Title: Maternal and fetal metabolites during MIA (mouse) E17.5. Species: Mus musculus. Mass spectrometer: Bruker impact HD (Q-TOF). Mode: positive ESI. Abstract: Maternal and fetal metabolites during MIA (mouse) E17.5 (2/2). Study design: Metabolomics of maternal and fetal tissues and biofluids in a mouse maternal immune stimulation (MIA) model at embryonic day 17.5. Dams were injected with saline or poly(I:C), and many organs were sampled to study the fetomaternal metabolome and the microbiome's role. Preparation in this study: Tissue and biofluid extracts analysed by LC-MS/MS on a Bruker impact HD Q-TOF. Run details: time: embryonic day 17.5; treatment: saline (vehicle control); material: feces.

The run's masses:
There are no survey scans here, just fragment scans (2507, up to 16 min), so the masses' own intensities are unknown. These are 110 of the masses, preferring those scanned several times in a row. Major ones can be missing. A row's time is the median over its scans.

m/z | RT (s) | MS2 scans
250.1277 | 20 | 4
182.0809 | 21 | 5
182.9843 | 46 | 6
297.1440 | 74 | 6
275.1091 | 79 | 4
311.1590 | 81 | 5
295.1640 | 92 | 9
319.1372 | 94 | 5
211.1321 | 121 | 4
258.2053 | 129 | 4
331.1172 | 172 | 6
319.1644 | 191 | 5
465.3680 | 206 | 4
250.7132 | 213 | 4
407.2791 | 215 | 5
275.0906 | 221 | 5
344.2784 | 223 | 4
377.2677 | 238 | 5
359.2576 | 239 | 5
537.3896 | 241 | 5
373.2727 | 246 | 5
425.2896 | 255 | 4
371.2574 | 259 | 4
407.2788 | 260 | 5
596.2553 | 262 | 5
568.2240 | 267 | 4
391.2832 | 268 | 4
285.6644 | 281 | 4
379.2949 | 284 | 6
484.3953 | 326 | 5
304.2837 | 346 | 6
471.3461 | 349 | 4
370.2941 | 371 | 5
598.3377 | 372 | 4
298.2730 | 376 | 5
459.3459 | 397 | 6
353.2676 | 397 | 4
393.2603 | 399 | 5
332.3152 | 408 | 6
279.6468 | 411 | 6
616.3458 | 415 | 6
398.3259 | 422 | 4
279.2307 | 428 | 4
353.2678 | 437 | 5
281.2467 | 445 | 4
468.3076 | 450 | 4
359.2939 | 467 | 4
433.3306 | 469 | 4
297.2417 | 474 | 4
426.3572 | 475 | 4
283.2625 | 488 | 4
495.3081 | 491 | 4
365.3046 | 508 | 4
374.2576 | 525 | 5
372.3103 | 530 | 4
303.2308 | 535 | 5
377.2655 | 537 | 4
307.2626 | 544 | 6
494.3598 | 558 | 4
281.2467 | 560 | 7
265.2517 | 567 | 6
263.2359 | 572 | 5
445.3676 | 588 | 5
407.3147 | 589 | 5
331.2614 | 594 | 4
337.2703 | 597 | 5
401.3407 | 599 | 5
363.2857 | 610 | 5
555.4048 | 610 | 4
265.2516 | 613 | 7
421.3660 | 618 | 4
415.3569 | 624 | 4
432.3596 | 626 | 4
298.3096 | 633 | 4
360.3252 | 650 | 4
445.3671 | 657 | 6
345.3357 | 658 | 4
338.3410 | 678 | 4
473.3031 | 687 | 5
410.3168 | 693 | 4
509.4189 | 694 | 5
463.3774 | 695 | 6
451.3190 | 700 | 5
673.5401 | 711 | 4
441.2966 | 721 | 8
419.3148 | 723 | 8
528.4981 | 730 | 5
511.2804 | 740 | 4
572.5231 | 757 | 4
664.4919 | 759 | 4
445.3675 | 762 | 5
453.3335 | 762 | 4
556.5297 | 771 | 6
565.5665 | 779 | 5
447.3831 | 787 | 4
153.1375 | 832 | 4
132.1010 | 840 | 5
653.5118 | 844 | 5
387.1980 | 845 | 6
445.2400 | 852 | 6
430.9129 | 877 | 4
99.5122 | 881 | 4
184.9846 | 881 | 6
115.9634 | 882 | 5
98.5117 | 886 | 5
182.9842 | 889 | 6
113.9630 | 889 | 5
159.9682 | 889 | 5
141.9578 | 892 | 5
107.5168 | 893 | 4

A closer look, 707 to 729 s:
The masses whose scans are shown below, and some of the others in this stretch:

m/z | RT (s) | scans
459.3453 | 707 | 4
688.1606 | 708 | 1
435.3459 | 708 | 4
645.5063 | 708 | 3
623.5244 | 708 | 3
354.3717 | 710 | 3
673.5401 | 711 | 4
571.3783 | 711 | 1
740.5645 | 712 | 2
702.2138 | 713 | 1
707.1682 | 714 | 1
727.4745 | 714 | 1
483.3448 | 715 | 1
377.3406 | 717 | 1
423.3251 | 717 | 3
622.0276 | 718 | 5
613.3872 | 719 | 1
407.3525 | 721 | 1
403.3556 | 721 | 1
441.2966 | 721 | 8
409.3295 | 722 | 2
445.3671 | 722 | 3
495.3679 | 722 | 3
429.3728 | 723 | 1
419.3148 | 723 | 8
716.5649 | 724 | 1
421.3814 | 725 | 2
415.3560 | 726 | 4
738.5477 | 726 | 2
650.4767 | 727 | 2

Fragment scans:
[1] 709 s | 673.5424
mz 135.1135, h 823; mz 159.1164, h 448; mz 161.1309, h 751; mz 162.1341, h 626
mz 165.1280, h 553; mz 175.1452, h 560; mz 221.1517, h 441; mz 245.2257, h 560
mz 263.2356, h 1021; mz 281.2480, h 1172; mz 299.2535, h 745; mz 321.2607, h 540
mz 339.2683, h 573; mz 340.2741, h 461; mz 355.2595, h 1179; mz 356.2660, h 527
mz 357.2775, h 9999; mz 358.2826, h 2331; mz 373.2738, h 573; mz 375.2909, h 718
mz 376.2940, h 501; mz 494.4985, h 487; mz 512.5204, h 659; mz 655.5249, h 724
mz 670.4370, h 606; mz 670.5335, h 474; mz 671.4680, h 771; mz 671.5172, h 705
Tentatively CCCCCCCCC=CCCCCCCCC(=O)OC1CCC2(C)C(C1)CC(O)C1C2CC(O)C2(C)C(C(C)CCC(=O)O)CCC12 or a related isomer (C42H72O6, [M+H]+). This scan alone may not settle the call. Estimated probability 0.62.
Peak formulas, by exact mass: 159.1164 C12H15+; 221.1517 C14H21O2+; 245.2257 C18H29+; 263.2356 C18H31O+; 339.2683 C24H35O+; 357.2775 C24H37O2+; 373.2738 C24H37O3+; 655.5249 C42H71O5+ (H2O lost)

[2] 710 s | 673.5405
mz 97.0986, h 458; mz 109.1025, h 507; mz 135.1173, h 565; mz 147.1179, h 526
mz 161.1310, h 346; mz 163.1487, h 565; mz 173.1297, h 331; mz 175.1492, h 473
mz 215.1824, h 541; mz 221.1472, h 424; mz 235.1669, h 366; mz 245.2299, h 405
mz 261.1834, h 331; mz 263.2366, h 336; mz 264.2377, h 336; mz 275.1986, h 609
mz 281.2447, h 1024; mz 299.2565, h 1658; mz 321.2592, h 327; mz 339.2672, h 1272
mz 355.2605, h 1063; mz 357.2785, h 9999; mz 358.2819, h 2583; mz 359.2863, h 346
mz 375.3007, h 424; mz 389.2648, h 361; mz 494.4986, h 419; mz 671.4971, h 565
Tentatively CCCCCCCCC=CCCCCCCCC(=O)OC1CCC2(C)C(C1)CC(O)C1C2CC(O)C2(C)C(C(C)CCC(=O)O)CCC12 or a related isomer (C42H72O6, [M+H]+). Estimated probability 0.64. Class: Steroids and steroid derivatives. This scan alone may not settle the call.
Peak formulas, by exact mass: 135.1173 C10H15+; 275.1986 C18H27O2+; 299.2565 C18H35O3+; 339.2672 C24H35O+; 355.2605 C24H35O2+; 357.2785 C24H37O2+

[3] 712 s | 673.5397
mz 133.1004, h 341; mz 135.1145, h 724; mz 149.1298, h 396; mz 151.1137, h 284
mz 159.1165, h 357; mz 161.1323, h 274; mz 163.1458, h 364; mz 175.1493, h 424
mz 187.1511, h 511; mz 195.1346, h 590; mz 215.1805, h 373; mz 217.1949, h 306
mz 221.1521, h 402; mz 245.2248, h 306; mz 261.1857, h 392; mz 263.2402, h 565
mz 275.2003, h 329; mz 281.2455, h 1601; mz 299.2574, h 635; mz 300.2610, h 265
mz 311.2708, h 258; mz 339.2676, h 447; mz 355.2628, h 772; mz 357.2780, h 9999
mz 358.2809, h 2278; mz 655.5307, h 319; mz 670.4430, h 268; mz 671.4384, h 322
[M+H]+ of C42H72O6; probably CCCCCCCCC=CCCCCCCCC(=O)OC1CCC2(C)C(C1)CC(O)C1C2CC(O)C2(C)C(C(C)CCC(=O)O)CCC12 or a near isomer. Estimated probability 0.77. Class: Steroids and steroid derivatives.
Peak formulas, by exact mass: 221.1521 C14H21O2+; 281.2455 C18H33O2+; 299.2574 C18H35O3+; 339.2676 C24H35O+; 355.2628 C24H35O2+; 357.2780 C24H37O2+

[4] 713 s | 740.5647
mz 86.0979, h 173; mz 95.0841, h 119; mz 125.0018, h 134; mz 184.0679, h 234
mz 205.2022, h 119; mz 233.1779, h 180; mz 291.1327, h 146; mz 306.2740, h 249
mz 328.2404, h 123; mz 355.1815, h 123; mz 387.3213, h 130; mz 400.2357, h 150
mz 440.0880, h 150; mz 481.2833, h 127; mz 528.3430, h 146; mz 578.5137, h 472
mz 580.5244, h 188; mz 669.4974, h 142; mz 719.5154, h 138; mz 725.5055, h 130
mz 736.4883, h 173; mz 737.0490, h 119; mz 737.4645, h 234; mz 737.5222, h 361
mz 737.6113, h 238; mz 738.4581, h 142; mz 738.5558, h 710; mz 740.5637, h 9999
Composition C40H79NNaO9+; not identified further. Another ion of the same compound would help confirm this.

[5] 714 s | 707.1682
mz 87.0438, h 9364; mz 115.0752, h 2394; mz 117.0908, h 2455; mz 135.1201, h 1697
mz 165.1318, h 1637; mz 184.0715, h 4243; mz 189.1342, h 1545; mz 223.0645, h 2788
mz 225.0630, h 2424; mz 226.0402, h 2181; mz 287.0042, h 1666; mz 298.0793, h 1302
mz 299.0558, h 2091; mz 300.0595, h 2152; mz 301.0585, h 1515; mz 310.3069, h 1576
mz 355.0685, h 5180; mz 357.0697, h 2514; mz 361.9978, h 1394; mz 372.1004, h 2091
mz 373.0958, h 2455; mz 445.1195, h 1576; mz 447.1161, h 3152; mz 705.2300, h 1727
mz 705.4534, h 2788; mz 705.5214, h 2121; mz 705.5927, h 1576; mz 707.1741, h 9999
By mass alone: 117.0908 C6H13O2+, 115.0752 C6H11O2+, 87.0438 C4H7O2+.

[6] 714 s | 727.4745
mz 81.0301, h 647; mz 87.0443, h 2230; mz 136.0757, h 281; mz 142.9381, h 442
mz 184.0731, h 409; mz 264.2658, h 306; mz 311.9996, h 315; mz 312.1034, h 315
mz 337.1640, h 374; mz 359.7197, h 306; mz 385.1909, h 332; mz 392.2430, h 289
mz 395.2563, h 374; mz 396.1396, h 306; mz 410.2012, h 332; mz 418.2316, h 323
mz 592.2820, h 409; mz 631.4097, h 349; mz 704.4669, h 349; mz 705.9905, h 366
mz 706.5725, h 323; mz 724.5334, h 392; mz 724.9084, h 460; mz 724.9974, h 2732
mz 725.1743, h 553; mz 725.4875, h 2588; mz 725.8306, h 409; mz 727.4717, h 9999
By mass alone: 136.0757 C8H10NO+, 87.0443 C4H7O2+.

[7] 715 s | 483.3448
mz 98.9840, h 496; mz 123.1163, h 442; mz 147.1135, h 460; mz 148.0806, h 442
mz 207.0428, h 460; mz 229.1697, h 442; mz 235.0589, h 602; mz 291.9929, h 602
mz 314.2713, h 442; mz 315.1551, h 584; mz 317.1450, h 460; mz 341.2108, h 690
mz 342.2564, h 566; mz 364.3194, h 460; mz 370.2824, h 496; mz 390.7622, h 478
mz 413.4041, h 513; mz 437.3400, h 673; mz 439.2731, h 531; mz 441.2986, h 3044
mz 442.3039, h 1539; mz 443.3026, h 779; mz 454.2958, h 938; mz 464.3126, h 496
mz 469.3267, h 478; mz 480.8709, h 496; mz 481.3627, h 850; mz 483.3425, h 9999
Losses from the precursor: C3H6 to 441.2986, CH2O2 to 437.3400. By mass alone: 123.1163 C9H15+.

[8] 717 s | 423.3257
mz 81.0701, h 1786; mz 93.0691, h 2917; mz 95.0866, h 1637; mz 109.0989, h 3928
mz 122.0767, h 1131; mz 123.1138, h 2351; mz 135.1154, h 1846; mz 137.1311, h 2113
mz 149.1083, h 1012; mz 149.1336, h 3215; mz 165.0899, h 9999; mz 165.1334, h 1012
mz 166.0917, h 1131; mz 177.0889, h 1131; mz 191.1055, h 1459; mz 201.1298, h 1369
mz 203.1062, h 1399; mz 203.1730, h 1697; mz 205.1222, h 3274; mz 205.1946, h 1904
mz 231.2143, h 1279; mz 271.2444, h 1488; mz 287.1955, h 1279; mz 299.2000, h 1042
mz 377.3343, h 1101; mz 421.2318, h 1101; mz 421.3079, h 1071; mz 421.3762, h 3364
Composition C29H43O2+; not identified further. This scan alone may not settle the call.

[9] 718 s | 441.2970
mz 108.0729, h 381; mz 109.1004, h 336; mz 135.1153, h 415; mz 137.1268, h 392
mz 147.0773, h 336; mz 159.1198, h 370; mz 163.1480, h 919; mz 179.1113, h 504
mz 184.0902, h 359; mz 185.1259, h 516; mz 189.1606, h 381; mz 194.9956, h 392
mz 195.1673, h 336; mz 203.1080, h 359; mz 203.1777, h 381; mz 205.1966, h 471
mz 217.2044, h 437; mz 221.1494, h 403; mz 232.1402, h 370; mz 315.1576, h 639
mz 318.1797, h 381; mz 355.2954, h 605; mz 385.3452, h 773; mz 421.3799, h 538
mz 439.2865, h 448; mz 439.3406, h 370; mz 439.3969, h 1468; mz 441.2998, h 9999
Losses from the precursor: C3H2O3 to 355.2954. By mass alone: 163.1480 C12H19+, 109.1004 C8H13+.

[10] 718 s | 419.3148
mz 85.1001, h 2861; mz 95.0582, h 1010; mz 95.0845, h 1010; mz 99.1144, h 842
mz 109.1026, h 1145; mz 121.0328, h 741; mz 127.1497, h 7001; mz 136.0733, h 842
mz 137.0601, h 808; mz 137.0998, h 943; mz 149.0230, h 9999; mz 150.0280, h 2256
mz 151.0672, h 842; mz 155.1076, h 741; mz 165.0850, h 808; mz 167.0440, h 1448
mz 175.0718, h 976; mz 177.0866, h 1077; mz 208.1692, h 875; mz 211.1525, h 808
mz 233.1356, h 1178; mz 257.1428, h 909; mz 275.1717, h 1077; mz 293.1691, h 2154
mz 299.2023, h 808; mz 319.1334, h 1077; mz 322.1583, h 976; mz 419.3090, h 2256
Composition C26H43O4+; not identified further.

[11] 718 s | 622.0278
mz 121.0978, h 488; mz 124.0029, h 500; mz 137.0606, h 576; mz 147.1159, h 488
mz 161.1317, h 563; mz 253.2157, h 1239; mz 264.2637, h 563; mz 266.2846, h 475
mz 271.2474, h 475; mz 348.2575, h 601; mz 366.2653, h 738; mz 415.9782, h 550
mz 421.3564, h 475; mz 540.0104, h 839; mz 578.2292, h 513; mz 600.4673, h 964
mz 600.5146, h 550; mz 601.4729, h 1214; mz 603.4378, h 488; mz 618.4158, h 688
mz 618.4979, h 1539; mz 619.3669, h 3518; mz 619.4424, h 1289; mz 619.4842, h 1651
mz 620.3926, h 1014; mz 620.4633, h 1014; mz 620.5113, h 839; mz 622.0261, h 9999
By mass alone: 161.1317 C12H17+, 147.1159 C11H15+.

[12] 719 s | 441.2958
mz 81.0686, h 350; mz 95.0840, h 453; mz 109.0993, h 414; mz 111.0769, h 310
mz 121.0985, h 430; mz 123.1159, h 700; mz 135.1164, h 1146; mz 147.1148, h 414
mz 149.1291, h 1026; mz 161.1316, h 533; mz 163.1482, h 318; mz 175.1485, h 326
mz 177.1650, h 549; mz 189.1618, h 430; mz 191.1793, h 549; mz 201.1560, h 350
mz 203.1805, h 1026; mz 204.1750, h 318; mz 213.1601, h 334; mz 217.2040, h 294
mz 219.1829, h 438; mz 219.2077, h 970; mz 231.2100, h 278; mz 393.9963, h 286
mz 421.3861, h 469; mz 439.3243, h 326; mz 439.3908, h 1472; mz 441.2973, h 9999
Tentative composition C26H42NaO4+. This scan alone may not settle the call.

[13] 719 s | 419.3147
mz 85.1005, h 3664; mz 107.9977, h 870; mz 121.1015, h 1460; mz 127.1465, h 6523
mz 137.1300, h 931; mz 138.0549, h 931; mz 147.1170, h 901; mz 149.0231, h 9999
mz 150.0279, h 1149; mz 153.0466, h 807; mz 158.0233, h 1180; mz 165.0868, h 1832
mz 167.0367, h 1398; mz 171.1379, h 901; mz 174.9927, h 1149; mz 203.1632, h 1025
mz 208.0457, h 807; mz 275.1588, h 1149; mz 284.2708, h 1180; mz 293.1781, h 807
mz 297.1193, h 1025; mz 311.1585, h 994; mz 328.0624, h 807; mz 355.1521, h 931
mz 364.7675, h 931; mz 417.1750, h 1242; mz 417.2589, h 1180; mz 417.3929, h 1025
Composition C26H43O4+; not identified further.

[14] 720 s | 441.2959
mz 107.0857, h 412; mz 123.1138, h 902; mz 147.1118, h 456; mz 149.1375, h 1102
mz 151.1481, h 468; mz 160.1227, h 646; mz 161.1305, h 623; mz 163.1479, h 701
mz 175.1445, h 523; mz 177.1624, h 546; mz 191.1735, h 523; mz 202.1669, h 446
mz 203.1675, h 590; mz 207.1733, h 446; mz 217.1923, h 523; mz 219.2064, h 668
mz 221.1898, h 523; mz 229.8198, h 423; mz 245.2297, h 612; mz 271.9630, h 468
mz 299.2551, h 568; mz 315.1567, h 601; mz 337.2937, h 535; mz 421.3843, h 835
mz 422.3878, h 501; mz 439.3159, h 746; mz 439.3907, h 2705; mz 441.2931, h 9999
By mass alone: 163.1479 C12H19+, 151.1481 C11H19+, 147.1118 C6H15N2O2+, 107.0857 C8H11+.

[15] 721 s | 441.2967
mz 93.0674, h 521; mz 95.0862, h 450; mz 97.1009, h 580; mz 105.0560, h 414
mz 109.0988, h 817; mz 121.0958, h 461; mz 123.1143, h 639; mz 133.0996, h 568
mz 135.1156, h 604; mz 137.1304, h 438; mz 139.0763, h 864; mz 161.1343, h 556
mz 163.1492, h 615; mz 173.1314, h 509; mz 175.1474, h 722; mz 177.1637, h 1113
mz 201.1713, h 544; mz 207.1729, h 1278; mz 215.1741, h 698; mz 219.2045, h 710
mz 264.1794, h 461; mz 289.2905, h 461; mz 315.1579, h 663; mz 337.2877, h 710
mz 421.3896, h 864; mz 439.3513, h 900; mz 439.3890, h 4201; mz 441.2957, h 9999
Tentative composition C26H42NaO4+. This scan alone may not settle the call.

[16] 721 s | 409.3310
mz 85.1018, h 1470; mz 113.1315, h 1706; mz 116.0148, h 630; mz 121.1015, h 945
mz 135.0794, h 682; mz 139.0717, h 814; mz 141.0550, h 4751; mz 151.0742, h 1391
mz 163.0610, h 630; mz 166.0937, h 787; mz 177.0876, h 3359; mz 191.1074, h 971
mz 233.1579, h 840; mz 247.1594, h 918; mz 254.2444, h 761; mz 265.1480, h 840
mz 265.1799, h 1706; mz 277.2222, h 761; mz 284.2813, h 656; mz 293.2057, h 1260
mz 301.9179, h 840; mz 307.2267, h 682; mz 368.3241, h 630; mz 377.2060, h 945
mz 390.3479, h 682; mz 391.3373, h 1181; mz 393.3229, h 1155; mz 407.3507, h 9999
By mass alone: 121.1015 C9H13+, 113.1315 C8H17+.

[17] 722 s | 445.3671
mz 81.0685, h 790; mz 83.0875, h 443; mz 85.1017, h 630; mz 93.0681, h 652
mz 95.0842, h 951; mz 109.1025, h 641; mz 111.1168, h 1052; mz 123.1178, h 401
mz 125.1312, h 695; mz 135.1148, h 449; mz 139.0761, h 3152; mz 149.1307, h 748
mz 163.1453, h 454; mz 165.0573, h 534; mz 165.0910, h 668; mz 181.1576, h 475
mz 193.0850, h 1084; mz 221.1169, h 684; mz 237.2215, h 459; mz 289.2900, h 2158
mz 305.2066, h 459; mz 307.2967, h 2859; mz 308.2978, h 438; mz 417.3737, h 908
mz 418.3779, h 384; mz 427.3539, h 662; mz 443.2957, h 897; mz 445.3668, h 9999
Composition C29H49O3+; not identified further. This scan alone may not settle the call.

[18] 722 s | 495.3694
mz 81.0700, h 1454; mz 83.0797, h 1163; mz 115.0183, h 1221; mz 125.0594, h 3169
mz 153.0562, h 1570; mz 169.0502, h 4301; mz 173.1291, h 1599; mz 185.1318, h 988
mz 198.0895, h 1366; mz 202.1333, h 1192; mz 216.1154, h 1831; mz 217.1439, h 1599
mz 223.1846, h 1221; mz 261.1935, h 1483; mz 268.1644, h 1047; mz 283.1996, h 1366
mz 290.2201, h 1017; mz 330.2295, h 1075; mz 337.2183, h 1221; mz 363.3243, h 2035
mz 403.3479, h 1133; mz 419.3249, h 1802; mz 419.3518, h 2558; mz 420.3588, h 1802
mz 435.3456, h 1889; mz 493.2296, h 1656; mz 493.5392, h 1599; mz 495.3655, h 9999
By mass alone: 169.0502 C9H5N4+, 125.0594 C7H9O2+, 81.0700 C6H9+.

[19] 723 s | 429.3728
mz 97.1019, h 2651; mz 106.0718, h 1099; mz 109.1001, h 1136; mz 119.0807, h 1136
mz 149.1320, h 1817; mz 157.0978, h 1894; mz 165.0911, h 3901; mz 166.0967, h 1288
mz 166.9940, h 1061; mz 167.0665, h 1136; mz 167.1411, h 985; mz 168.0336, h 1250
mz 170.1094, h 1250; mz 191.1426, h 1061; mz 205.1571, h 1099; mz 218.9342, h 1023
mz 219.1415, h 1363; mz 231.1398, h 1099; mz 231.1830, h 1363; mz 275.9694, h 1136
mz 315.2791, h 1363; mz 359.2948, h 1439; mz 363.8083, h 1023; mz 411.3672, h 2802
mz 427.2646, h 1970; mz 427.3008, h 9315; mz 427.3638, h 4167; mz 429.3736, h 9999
Tentative composition C29H49O2+.

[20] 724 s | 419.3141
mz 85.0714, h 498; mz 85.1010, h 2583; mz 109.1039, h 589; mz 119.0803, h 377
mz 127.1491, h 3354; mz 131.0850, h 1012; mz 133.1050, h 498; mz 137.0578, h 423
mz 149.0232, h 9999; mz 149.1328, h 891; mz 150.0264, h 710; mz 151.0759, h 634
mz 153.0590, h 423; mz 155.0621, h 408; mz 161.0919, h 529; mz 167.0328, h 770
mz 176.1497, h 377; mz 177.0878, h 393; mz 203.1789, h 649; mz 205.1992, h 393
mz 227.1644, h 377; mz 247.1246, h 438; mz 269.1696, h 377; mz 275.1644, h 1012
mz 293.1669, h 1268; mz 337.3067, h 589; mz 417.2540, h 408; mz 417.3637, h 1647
Likely formula C26H42O4 ([M+H]+, ion C26H43O4+). Estimated probability 0.89. Class: Benzene and substituted derivatives.
Possible structures for C26H42O4 [M+H]+ (probability): Diisononyl phthalate, CC(C)CCCCCCOC(=O)c1ccccc1C(=O)OCCCCCCC(C)C: 0.21; Di(2,6-dimethyl-4-heptyl) phthalate, CC(C)CC(CC(C)C)OC(=O)c1ccccc1C(=O)OC(CC(C)C)CC(C)C: 0.08; Dinonyl phthalate, CCCCCCCCCOC(=O)c1ccccc1C(=O)OCCCCCCCCC: 0.04; something else: 0.67
Peak formulas, by exact mass: 85.1010 C6H13+; 131.0850 C10H11+; 149.0232 C8H5O3+; 149.1328 C11H17+; 167.0328 C8H7O4+; 203.1789 C15H23+; 275.1644 C17H23O3+

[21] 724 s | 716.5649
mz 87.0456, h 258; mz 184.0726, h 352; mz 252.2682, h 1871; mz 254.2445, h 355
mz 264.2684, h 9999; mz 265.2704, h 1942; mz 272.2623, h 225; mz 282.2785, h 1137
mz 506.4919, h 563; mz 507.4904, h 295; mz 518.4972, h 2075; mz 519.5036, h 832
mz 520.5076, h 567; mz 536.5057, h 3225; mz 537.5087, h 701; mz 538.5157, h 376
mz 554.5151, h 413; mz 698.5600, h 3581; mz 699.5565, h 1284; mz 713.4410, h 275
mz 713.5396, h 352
Likely formula C40H77NO9 ([M+H]+, ion C40H78NO9+). Estimated probability 0.93. Class: Sphingolipids. This scan alone may not settle the call.
Peak formulas, by exact mass: 252.2682 C17H34N+; 264.2684 C18H34N+; 282.2785 C18H36NO+; 506.4919 C33H64NO2+; 520.5076 C34H66NO2+

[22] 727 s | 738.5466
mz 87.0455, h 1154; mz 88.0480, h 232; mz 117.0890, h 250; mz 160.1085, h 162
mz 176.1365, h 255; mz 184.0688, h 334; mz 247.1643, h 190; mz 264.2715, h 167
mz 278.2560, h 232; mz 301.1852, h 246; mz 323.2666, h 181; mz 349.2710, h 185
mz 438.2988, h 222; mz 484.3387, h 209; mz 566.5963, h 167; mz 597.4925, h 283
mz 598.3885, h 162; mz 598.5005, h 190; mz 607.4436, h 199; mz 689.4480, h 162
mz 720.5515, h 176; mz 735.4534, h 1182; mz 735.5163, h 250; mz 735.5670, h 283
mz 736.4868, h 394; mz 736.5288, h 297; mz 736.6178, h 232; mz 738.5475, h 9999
Comes out with scan 21, and the two masses fit one molecule, C40H77NO9, as [M+H]+ there and [M+Na]+ here. That would make the ion C40H77NNaO9+.

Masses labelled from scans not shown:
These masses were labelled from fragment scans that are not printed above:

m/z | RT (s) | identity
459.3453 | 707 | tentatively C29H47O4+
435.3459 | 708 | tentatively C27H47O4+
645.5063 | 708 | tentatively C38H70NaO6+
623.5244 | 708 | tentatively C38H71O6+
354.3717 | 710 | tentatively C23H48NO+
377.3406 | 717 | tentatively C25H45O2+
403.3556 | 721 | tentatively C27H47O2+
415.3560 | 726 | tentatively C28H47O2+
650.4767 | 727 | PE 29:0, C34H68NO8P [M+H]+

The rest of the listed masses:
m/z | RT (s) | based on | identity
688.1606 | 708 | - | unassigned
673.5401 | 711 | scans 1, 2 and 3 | likely CCCCCCCCC=CCCCCCCCC(=O)OC1CCC2(C)C(C1)CC(O)C1C2CC(O)C2(C)C(C(C)CCC(=O)O)CCC12 or an isomer, C42H72O6 [M+H]+
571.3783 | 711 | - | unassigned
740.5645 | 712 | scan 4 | probably C40H79NNaO9+
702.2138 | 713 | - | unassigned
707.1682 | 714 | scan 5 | unassigned
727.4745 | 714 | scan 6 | unassigned
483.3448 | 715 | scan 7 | unassigned
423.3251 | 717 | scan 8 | probably C29H43O2+
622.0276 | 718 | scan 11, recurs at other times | unassigned (perhaps background, or a peak's tail)
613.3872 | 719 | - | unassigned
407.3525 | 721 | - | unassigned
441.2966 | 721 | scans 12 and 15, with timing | probably [M+Na]+ of the molecule that gives 419.3148 (C26H42O4)
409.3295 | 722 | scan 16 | unassigned
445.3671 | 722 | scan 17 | probably C29H49O3+
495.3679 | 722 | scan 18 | unassigned
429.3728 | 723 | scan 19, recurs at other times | tentatively C29H49O2+ (perhaps background, or a peak's tail)
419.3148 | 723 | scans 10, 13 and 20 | probably C26H42O4 [M+H]+
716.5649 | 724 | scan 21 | probably C40H77NO9 [M+H]+
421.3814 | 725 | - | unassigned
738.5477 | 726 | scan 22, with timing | probably [M+Na]+ of the molecule that gives 716.5649 (C40H77NO9)

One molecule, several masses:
- At 723 s, 2 masses probably come from one molecule, C26H42O4: 419.3148 [M+H]+ and 441.2966 [M+Na]+.
- At 724 s, 2 masses probably come from one molecule, C40H77NO9: 716.5649 [M+H]+ and 738.5477 [M+Na]+.